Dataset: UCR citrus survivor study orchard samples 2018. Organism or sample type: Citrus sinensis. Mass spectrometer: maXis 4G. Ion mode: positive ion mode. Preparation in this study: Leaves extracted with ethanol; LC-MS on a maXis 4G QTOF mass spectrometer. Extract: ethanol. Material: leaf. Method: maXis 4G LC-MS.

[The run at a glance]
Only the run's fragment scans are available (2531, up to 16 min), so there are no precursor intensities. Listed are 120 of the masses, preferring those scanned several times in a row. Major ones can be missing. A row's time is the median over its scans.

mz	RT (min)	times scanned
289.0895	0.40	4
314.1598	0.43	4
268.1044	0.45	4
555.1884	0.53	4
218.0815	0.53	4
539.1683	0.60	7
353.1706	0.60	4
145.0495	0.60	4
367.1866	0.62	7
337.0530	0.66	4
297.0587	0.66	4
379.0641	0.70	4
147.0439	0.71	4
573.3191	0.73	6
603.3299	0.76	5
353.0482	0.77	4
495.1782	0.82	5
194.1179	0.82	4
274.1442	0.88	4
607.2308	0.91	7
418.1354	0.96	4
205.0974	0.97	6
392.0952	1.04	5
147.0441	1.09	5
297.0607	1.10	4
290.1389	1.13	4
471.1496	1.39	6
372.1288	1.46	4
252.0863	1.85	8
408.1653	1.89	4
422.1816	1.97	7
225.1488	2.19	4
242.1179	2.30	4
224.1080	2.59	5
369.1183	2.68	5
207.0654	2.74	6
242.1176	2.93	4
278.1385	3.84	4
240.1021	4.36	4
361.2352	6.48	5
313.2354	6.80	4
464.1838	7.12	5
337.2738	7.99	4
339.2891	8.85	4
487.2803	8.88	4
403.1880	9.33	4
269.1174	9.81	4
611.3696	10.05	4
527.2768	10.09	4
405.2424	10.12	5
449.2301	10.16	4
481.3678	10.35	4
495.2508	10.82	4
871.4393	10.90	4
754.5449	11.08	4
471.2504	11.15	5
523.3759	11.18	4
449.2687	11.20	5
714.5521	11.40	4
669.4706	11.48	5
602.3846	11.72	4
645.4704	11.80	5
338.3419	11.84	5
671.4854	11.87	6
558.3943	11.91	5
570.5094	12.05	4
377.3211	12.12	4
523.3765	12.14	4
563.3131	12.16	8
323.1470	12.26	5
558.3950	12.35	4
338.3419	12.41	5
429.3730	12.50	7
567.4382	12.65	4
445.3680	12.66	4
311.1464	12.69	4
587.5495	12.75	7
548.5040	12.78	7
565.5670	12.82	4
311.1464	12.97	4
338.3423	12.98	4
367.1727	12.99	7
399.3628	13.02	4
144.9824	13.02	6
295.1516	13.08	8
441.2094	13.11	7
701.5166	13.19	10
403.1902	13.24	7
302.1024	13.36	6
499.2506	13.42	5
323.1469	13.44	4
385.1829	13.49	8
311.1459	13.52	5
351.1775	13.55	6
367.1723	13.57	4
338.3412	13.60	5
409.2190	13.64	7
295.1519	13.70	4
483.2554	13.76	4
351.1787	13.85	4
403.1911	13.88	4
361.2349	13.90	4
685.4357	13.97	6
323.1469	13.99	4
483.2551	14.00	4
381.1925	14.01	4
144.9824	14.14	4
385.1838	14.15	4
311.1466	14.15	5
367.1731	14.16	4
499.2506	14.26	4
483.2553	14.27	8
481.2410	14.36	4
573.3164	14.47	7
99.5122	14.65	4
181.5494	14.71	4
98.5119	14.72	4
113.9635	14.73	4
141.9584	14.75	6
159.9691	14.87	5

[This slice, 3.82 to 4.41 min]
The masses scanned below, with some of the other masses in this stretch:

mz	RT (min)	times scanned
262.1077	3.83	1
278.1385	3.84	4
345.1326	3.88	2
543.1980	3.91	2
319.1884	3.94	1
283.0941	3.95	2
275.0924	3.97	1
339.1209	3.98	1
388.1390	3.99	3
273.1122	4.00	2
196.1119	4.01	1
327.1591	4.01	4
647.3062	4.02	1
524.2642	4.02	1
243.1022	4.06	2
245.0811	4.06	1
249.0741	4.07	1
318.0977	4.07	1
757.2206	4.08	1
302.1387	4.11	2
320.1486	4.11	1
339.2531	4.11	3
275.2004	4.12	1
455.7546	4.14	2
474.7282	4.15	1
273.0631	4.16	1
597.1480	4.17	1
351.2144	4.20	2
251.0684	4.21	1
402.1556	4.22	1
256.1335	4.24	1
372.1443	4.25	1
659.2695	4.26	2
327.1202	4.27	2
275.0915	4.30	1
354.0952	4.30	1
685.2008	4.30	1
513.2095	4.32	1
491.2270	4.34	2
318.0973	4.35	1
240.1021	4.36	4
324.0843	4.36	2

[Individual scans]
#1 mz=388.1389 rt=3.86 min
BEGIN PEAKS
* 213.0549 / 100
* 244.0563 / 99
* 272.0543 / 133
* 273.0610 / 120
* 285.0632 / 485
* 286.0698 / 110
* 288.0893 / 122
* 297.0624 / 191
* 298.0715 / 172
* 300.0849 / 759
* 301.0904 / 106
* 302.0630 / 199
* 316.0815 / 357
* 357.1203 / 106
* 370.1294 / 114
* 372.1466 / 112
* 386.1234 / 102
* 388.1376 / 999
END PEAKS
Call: C20H22NO7+; most likely C20H21NO7 as [M+H]+. No structure assigned. Confidence 0.97. Class: Quinolines and derivatives.
Peak assignments: 213.0549: C13H9O3+ | 244.0563: C10H12O7+• | 272.0543: C14H10NO5+ | 285.0632: C15H11NO5+• | 286.0698: C15H12NO5+ | 297.0624: C16H11NO5+• | 298.0715: C16H12NO5+ | 300.0849: C16H14NO5+ | 316.0815: C16H14NO6+ | 357.1203: C19H19NO6+• | 370.1294: C20H20NO6+ | 388.1376: C20H22NO7+ precursor
Candidates for C20H21NO7 [M+H]+, with the chance of each: Dihydroxycitracridone I, COc1c(O)ccc2c(=O)c3c(O)cc4c(c3n(C)c12)C(O)C(O)C(C)(C)O4 31% | COc1cc(O)c2c(=O)c3ccc(O)c(O)c3n(C)c2c1C(O)C1OC1(C)C (in silico) 3% | something else 66%

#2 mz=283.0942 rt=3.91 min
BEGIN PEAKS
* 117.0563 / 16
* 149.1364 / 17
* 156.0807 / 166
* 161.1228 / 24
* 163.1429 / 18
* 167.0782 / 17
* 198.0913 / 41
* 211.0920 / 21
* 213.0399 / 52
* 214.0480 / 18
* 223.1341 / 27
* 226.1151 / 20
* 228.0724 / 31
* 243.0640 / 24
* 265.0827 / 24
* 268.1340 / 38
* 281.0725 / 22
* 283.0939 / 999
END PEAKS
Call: Tentative composition C15H16NaO4+. Another ion of the same compound would help confirm this.

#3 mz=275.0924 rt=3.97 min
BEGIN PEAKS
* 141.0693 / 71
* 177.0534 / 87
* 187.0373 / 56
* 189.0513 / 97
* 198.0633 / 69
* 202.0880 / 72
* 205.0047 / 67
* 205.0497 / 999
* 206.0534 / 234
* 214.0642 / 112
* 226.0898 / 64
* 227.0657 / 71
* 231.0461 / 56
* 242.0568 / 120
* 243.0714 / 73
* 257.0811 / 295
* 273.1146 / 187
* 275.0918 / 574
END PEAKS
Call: C15H15O5+; most likely C15H14O5 as [M+H]+. No structure assigned. Confidence 0.83.
Peak assignments: 141.0693: C11H9+ | 177.0534: C10H9O3+ | 205.0497: C11H9O4+ | 242.0568: C14H10O4+• | 257.0811: C15H13O4+ | 275.0918: C15H15O5+ precursor

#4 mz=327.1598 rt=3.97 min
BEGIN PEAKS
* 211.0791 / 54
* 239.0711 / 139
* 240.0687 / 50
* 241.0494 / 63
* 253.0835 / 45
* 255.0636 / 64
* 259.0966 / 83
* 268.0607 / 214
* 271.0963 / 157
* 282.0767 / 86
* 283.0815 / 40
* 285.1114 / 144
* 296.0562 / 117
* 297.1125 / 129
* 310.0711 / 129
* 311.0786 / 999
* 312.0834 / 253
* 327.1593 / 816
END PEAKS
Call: C20H23O4+; most likely C20H22O4 as [M+H]+. No structure assigned.

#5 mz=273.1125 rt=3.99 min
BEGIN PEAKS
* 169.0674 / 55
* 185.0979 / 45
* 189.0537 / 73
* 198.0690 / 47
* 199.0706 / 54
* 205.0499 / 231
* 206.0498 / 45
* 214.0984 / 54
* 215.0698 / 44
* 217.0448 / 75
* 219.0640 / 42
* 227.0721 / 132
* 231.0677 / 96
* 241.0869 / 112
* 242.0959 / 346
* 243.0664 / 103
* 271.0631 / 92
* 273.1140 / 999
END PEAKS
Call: The ion is C16H17O4+.

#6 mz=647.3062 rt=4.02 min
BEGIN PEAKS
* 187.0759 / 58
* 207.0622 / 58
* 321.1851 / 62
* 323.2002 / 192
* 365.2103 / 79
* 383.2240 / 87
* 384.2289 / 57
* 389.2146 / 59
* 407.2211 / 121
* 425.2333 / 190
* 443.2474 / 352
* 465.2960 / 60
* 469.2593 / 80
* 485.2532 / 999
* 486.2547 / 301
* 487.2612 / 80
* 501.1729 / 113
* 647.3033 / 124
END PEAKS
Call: Neutral losses: C6H10O5 to 485.2532, C12H20O10 to 323.2002.

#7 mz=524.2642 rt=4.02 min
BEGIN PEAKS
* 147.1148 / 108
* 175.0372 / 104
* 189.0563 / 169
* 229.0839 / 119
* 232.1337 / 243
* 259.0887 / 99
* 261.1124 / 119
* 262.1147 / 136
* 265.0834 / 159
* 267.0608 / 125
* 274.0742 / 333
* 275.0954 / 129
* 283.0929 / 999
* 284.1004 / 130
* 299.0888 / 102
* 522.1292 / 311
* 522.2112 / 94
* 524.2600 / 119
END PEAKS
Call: Not annotated.

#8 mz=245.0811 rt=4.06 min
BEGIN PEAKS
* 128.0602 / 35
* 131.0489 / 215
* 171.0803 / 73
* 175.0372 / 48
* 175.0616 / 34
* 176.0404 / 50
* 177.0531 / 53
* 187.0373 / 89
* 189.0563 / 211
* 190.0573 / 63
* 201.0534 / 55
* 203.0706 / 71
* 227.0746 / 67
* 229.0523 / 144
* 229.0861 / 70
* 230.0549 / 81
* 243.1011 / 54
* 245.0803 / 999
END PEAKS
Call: The ion is C14H13O4+. This scan alone may not settle the call.

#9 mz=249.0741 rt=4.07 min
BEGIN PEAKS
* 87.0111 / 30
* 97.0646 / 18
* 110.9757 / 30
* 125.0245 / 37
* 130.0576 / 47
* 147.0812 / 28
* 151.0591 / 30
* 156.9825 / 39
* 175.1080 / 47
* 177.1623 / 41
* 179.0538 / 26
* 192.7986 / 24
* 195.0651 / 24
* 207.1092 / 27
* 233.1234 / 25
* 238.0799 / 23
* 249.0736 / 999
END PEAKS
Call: Tentative composition C11H14NaO5+. This scan alone may not settle the call.

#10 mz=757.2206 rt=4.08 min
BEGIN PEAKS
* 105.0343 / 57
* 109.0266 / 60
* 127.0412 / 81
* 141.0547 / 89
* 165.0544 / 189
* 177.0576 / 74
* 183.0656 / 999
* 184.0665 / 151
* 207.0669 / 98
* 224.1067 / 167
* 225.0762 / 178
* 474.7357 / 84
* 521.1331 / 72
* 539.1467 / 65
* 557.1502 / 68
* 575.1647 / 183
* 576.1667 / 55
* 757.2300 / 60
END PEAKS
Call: Tentative composition C33H41O20+. Confidence 0.68.
Peak assignments: 105.0343: C7H5O+ | 141.0547: C7H9O3+ | 165.0544: C9H9O3+ | 183.0656: C9H11O4+ | 225.0762: C11H13O5+ | 521.1331: C17H29O18+ | 539.1467: C17H31O19+ | 557.1502: C24H29O15+

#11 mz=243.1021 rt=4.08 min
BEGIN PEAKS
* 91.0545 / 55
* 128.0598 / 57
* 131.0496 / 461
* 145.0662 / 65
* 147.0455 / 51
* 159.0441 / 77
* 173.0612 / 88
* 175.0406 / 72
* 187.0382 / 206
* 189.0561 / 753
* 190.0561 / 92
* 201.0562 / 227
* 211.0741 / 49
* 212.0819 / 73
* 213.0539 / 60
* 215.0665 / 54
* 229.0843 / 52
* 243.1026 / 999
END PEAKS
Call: The ion is C15H15O3+. This scan alone may not settle the call.

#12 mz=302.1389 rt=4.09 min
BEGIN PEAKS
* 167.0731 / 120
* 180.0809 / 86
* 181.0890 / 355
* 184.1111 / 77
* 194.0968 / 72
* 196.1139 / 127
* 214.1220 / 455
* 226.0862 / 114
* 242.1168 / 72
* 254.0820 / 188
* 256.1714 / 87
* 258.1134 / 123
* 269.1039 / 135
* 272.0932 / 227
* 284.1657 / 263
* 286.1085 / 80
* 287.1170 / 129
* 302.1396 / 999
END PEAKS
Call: C17H20NO4+; most likely C17H19NO4 as [M+H]+. No structure assigned. Confidence 0.84.
Peak assignments: 167.0731: C12H9N+• | 180.0809: C13H10N+ | 181.0890: C13H11N+• | 184.1111: C13H14N+ | 194.0968: C14H12N+ | 214.1220: C14H16NO+ | 226.0862: C14H12NO2+ | 242.1168: C15H16NO2+ | 254.0820: C15H12NO3+ | 258.1134: C15H16NO3+ | 269.1039: C16H15NO3+• | 272.0932: C15H14NO4+ | 286.1085: C16H16NO4+ | 287.1170: C16H17NO4+• | 302.1396: C17H20NO4+ precursor
Candidates for C17H19NO4 [M+H]+, with the chance of each: 5,8,9-trimethoxy-2,2-dimethyl-2h-pyrano[2,3-b]quinoline, COc1ccc2c(OC)c3c(nc2c1OC)OC(C)(C)C=C3 19% | C=C(C)C1Cc2c(nc3c(OC)c(OC)ccc3c2OC)O1 5% | Veprisine, COc1ccc2c3c(c(=O)n(C)c2c1OC)C=CC(C)(C)O3 4% | something else 72%

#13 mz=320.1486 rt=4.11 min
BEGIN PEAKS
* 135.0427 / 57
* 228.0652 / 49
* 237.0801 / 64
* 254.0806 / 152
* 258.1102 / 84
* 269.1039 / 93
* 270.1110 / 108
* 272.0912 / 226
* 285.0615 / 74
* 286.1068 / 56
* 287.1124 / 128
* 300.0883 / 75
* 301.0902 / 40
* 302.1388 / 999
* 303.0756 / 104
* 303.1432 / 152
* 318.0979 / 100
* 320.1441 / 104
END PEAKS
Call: C17H22NO5+; most likely C17H21NO5 as [M+H]+. No structure assigned. Confidence 0.93. Class: Quinolines and derivatives.
Peak assignments: 254.0806: C15H12NO3+ | 270.1110: C16H16NO3+ | 272.0912: C15H14NO4+ | 286.1068: C16H16NO4+ | 302.1388: C17H20NO4+

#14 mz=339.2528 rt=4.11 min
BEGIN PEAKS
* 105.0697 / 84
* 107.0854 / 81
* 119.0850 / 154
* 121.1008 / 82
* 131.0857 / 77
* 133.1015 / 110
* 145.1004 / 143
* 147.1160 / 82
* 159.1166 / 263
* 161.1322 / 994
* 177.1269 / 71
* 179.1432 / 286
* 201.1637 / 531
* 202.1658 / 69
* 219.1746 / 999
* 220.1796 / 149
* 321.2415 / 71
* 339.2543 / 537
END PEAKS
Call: C20H35O4+; most likely C20H34O4 as [M+H]+. No structure assigned. Confidence 0.92.
Peak assignments: 105.0697: C8H9+ | 107.0854: C8H11+ | 119.0850: C9H11+ | 121.1008: C9H13+ | 131.0857: C10H11+ | 133.1015: C10H13+ | 145.1004: C11H13+ | 147.1160: C11H15+ | 159.1166: C12H15+ | 161.1322: C12H17+ | 177.1269: C12H17O+ | 179.1432: C12H19O+ | 219.1746: C15H23O+ | 321.2415: C20H33O3+ | 339.2543: C20H35O4+ precursor

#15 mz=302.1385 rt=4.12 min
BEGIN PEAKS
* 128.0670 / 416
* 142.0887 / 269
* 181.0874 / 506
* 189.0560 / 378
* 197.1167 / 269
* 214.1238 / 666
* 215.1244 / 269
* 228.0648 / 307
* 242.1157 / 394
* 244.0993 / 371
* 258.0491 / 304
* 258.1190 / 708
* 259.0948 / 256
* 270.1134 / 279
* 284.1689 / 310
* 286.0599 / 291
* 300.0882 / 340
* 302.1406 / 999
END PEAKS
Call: Elutes with scan 13, and together they fit one molecule, C17H21NO5, as [M+H]+ there and [M+H-H2O]+ here. The ion is then C17H20NO4+.

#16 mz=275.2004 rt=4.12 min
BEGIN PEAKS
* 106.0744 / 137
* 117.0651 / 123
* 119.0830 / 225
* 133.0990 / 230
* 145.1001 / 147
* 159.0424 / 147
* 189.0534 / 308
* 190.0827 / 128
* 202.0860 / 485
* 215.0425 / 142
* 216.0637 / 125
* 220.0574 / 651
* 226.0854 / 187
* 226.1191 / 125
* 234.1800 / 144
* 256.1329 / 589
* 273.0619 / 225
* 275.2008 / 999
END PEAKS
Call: Tentative composition C18H27O2+. This scan alone may not settle the call. Some main peaks are unassigned, so the spectrum may be mixed.

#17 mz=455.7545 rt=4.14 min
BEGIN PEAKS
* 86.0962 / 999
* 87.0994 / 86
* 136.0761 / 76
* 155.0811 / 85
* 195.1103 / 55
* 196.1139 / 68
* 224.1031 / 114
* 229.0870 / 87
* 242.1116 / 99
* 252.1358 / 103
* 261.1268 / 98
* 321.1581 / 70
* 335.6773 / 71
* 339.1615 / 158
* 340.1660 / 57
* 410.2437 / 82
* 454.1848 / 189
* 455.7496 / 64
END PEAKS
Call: By mass alone: 136.0761 C8H10NO+, 86.0962 C5H12N+.

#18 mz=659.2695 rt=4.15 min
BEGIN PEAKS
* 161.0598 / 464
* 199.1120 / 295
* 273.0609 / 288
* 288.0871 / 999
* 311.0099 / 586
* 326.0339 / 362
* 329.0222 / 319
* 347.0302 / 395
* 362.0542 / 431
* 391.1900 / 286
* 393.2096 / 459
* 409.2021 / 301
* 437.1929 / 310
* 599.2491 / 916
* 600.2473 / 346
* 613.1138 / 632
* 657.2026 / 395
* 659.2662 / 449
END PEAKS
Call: Neutral losses: C2H4O2 to 599.2491.

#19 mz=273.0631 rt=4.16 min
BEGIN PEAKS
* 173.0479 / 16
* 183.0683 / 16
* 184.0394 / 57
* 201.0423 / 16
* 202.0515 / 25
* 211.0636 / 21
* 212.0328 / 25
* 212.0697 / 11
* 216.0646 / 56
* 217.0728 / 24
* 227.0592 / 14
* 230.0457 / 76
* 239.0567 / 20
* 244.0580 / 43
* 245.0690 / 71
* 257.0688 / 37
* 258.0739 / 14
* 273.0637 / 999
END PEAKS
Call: Ranked ion formulas (unconfirmed): C11H14ClN2O4+, score 0.22. Neutral losses: CO to 245.0690.

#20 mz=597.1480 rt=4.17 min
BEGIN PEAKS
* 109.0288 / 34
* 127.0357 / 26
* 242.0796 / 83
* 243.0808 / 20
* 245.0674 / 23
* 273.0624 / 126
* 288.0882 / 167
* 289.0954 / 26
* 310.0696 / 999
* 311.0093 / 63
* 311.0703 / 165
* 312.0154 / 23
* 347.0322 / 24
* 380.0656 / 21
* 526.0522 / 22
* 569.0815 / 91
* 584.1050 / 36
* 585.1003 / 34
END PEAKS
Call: The ion is C30H26N2NaO10+. Confidence 0.96.
Peak assignments: 273.0624: C15H10N2NaO2+ | 288.0882: C15H14NO5+

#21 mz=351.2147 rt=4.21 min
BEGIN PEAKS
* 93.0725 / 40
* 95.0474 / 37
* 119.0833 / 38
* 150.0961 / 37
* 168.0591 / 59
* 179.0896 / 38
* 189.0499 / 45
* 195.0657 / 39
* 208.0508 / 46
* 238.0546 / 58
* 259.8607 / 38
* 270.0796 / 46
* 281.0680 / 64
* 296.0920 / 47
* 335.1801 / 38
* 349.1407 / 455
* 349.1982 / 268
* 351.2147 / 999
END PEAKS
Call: Not annotated.

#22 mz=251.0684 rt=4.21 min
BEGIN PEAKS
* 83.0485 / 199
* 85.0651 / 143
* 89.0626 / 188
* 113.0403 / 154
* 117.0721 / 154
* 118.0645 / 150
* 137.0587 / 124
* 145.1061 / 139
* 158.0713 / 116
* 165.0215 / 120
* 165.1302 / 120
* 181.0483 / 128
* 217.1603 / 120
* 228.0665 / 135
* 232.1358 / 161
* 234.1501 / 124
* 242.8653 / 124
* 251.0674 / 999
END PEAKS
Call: By mass alone: 118.0645 C8H8N+, 85.0651 C5H9O+.

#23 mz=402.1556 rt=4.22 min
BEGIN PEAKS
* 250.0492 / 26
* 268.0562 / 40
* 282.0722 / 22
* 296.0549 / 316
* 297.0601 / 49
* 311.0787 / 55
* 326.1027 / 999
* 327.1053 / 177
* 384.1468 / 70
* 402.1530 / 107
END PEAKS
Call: C21H24NO7+; most likely C21H23NO7 as [M+H]+. No structure assigned. Confidence 0.98. Class: Quinolines and derivatives.
Peak assignments: 326.1027: C18H16NO5+ | 402.1530: C21H24NO7+ precursor

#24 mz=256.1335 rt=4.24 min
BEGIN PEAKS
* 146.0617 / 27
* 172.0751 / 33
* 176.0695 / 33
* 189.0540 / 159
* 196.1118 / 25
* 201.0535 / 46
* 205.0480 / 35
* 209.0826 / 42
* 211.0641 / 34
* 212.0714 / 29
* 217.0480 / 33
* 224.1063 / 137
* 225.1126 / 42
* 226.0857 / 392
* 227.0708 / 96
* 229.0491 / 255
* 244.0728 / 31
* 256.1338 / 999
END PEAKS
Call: The ion is C16H18NO2+.

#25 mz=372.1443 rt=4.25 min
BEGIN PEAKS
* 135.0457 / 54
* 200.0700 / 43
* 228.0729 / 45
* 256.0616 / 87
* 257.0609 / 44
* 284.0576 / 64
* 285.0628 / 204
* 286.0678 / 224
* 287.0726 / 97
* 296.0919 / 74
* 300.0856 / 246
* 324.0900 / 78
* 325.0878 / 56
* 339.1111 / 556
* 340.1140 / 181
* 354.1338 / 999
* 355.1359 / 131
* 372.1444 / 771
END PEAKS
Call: Tentative composition C20H22NO6+. Confidence 0.51.
Peak assignments: 200.0700: C12H10NO2+ | 256.0616: C14H10NO4+ | 285.0628: C15H11NO5+• | 296.0919: C17H14NO4+ | 300.0856: C16H14NO5+ | 339.1111: C19H17NO5+• | 354.1338: C20H20NO5+ | 372.1444: C20H22NO6+ precursor

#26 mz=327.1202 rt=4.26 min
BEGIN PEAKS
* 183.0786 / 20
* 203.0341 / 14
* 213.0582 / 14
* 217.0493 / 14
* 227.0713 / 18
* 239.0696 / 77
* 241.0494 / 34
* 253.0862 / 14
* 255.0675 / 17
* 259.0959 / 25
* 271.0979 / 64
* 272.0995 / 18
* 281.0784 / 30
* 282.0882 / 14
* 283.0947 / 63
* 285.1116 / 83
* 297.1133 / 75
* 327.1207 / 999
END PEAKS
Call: Likely metal adduct ion. Confidence 0.62.

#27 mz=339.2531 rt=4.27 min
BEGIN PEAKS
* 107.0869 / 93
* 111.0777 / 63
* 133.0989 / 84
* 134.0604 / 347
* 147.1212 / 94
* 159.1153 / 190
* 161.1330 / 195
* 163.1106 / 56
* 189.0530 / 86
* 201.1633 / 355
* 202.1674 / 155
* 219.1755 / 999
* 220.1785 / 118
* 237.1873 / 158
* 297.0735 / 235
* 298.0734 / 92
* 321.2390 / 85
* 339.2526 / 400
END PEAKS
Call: Tentative composition C20H35O4+. This scan alone may not settle the call.

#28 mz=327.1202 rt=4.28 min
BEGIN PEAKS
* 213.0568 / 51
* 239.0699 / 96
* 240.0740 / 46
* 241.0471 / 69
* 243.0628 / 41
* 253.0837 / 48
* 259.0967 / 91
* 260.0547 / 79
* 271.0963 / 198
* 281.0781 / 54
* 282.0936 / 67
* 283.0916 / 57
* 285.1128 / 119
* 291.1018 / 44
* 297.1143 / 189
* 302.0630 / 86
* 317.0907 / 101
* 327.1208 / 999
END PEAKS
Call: Likely metal adduct ion. Confidence 0.62.

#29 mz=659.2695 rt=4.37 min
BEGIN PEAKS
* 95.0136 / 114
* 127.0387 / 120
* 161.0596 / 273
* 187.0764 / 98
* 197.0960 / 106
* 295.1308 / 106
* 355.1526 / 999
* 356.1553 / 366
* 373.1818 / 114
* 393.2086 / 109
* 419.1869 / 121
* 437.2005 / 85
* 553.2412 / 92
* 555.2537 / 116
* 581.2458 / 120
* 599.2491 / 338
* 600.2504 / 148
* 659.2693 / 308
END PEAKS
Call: Tentative composition C34H43O13+. Confidence 0.58.
Peak assignments: 95.0136: C5H3O2+ | 127.0387: C6H7O3+ | 161.0596: C10H9O2+ | 187.0764: C12H11O2+ | 197.0960: C14H13O+ | 295.1308: C19H19O3+ | 355.1526: C21H23O5+ | 373.1818: C25H25O3+ | 419.1869: C26H27O5+ | 437.2005: C19H33O11+ | 553.2412: C31H37O9+ | 599.2491: C32H39O11+ | 659.2693: C34H43O13+ precursor
Candidates for C34H42O13 [M+H]+, with the chance of each: CC(=O)OC1CC(OC(C)=O)C23COC(O)C1(C)C2CC(OC(C)=O)C1(C)C3C(=O)C(OC(C)=O)C2(C)C(c3ccoc3)CC3OC321 13% | something else 87%

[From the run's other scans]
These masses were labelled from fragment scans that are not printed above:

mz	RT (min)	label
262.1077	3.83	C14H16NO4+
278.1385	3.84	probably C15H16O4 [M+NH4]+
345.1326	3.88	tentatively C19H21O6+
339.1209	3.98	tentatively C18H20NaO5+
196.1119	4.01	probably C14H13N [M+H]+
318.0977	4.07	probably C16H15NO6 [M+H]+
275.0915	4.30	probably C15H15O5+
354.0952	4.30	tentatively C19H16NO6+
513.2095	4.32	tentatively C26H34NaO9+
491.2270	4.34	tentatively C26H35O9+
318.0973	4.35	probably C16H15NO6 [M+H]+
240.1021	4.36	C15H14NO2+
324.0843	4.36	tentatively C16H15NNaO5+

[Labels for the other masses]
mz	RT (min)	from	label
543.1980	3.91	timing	probably [2M+Na]+ of the molecule that gives 278.1385 (C15H16O4)
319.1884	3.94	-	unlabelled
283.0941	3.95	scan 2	tentatively C15H16NaO4+
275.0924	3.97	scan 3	probably C15H14O5 [M+H]+
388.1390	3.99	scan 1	probably C20H21NO7 [M+H]+
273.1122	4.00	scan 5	probably C16H17O4+
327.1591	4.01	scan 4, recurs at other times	probably C20H22O4 [M+H]+ (perhaps background, or a peak's tail)
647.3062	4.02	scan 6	unlabelled
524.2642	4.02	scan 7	unlabelled
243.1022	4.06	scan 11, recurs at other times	probably C15H15O3+ (perhaps background, or a peak's tail)
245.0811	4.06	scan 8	probably C14H13O4+
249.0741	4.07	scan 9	tentatively C11H14NaO5+
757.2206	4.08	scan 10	tentatively C33H41O20+
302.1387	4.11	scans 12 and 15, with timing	probably [M+H-H2O]+ of the molecule that gives 320.1486 (C17H21NO5)
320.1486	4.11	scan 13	probably C17H21NO5 [M+H]+
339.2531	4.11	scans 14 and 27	probably C20H34O4 [M+H]+
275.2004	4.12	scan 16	tentatively C18H27O2+ (the spectrum may be mixed)
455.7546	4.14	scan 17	unlabelled
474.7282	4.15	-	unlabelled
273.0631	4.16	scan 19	unlabelled
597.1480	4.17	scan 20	C30H26N2NaO10+
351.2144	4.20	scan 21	unlabelled
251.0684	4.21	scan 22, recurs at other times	unlabelled (perhaps background, or a peak's tail)
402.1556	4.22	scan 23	probably C21H23NO7 [M+H]+
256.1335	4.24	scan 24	probably C16H18NO2+
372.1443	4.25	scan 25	tentatively C20H22NO6+
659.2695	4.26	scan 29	tentatively C34H43O13+
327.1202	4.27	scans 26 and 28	probably a metal adduct ion
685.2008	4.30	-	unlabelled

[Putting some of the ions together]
- At 3.84 min, 2 masses probably come from one molecule, C15H16O4: 278.1385 [M+NH4]+ and 543.1980 [2M+Na]+.
- At 4.11 min, 2 masses probably come from one molecule, C17H21NO5: 320.1486 [M+H]+ and 302.1387 [M+H-H2O]+.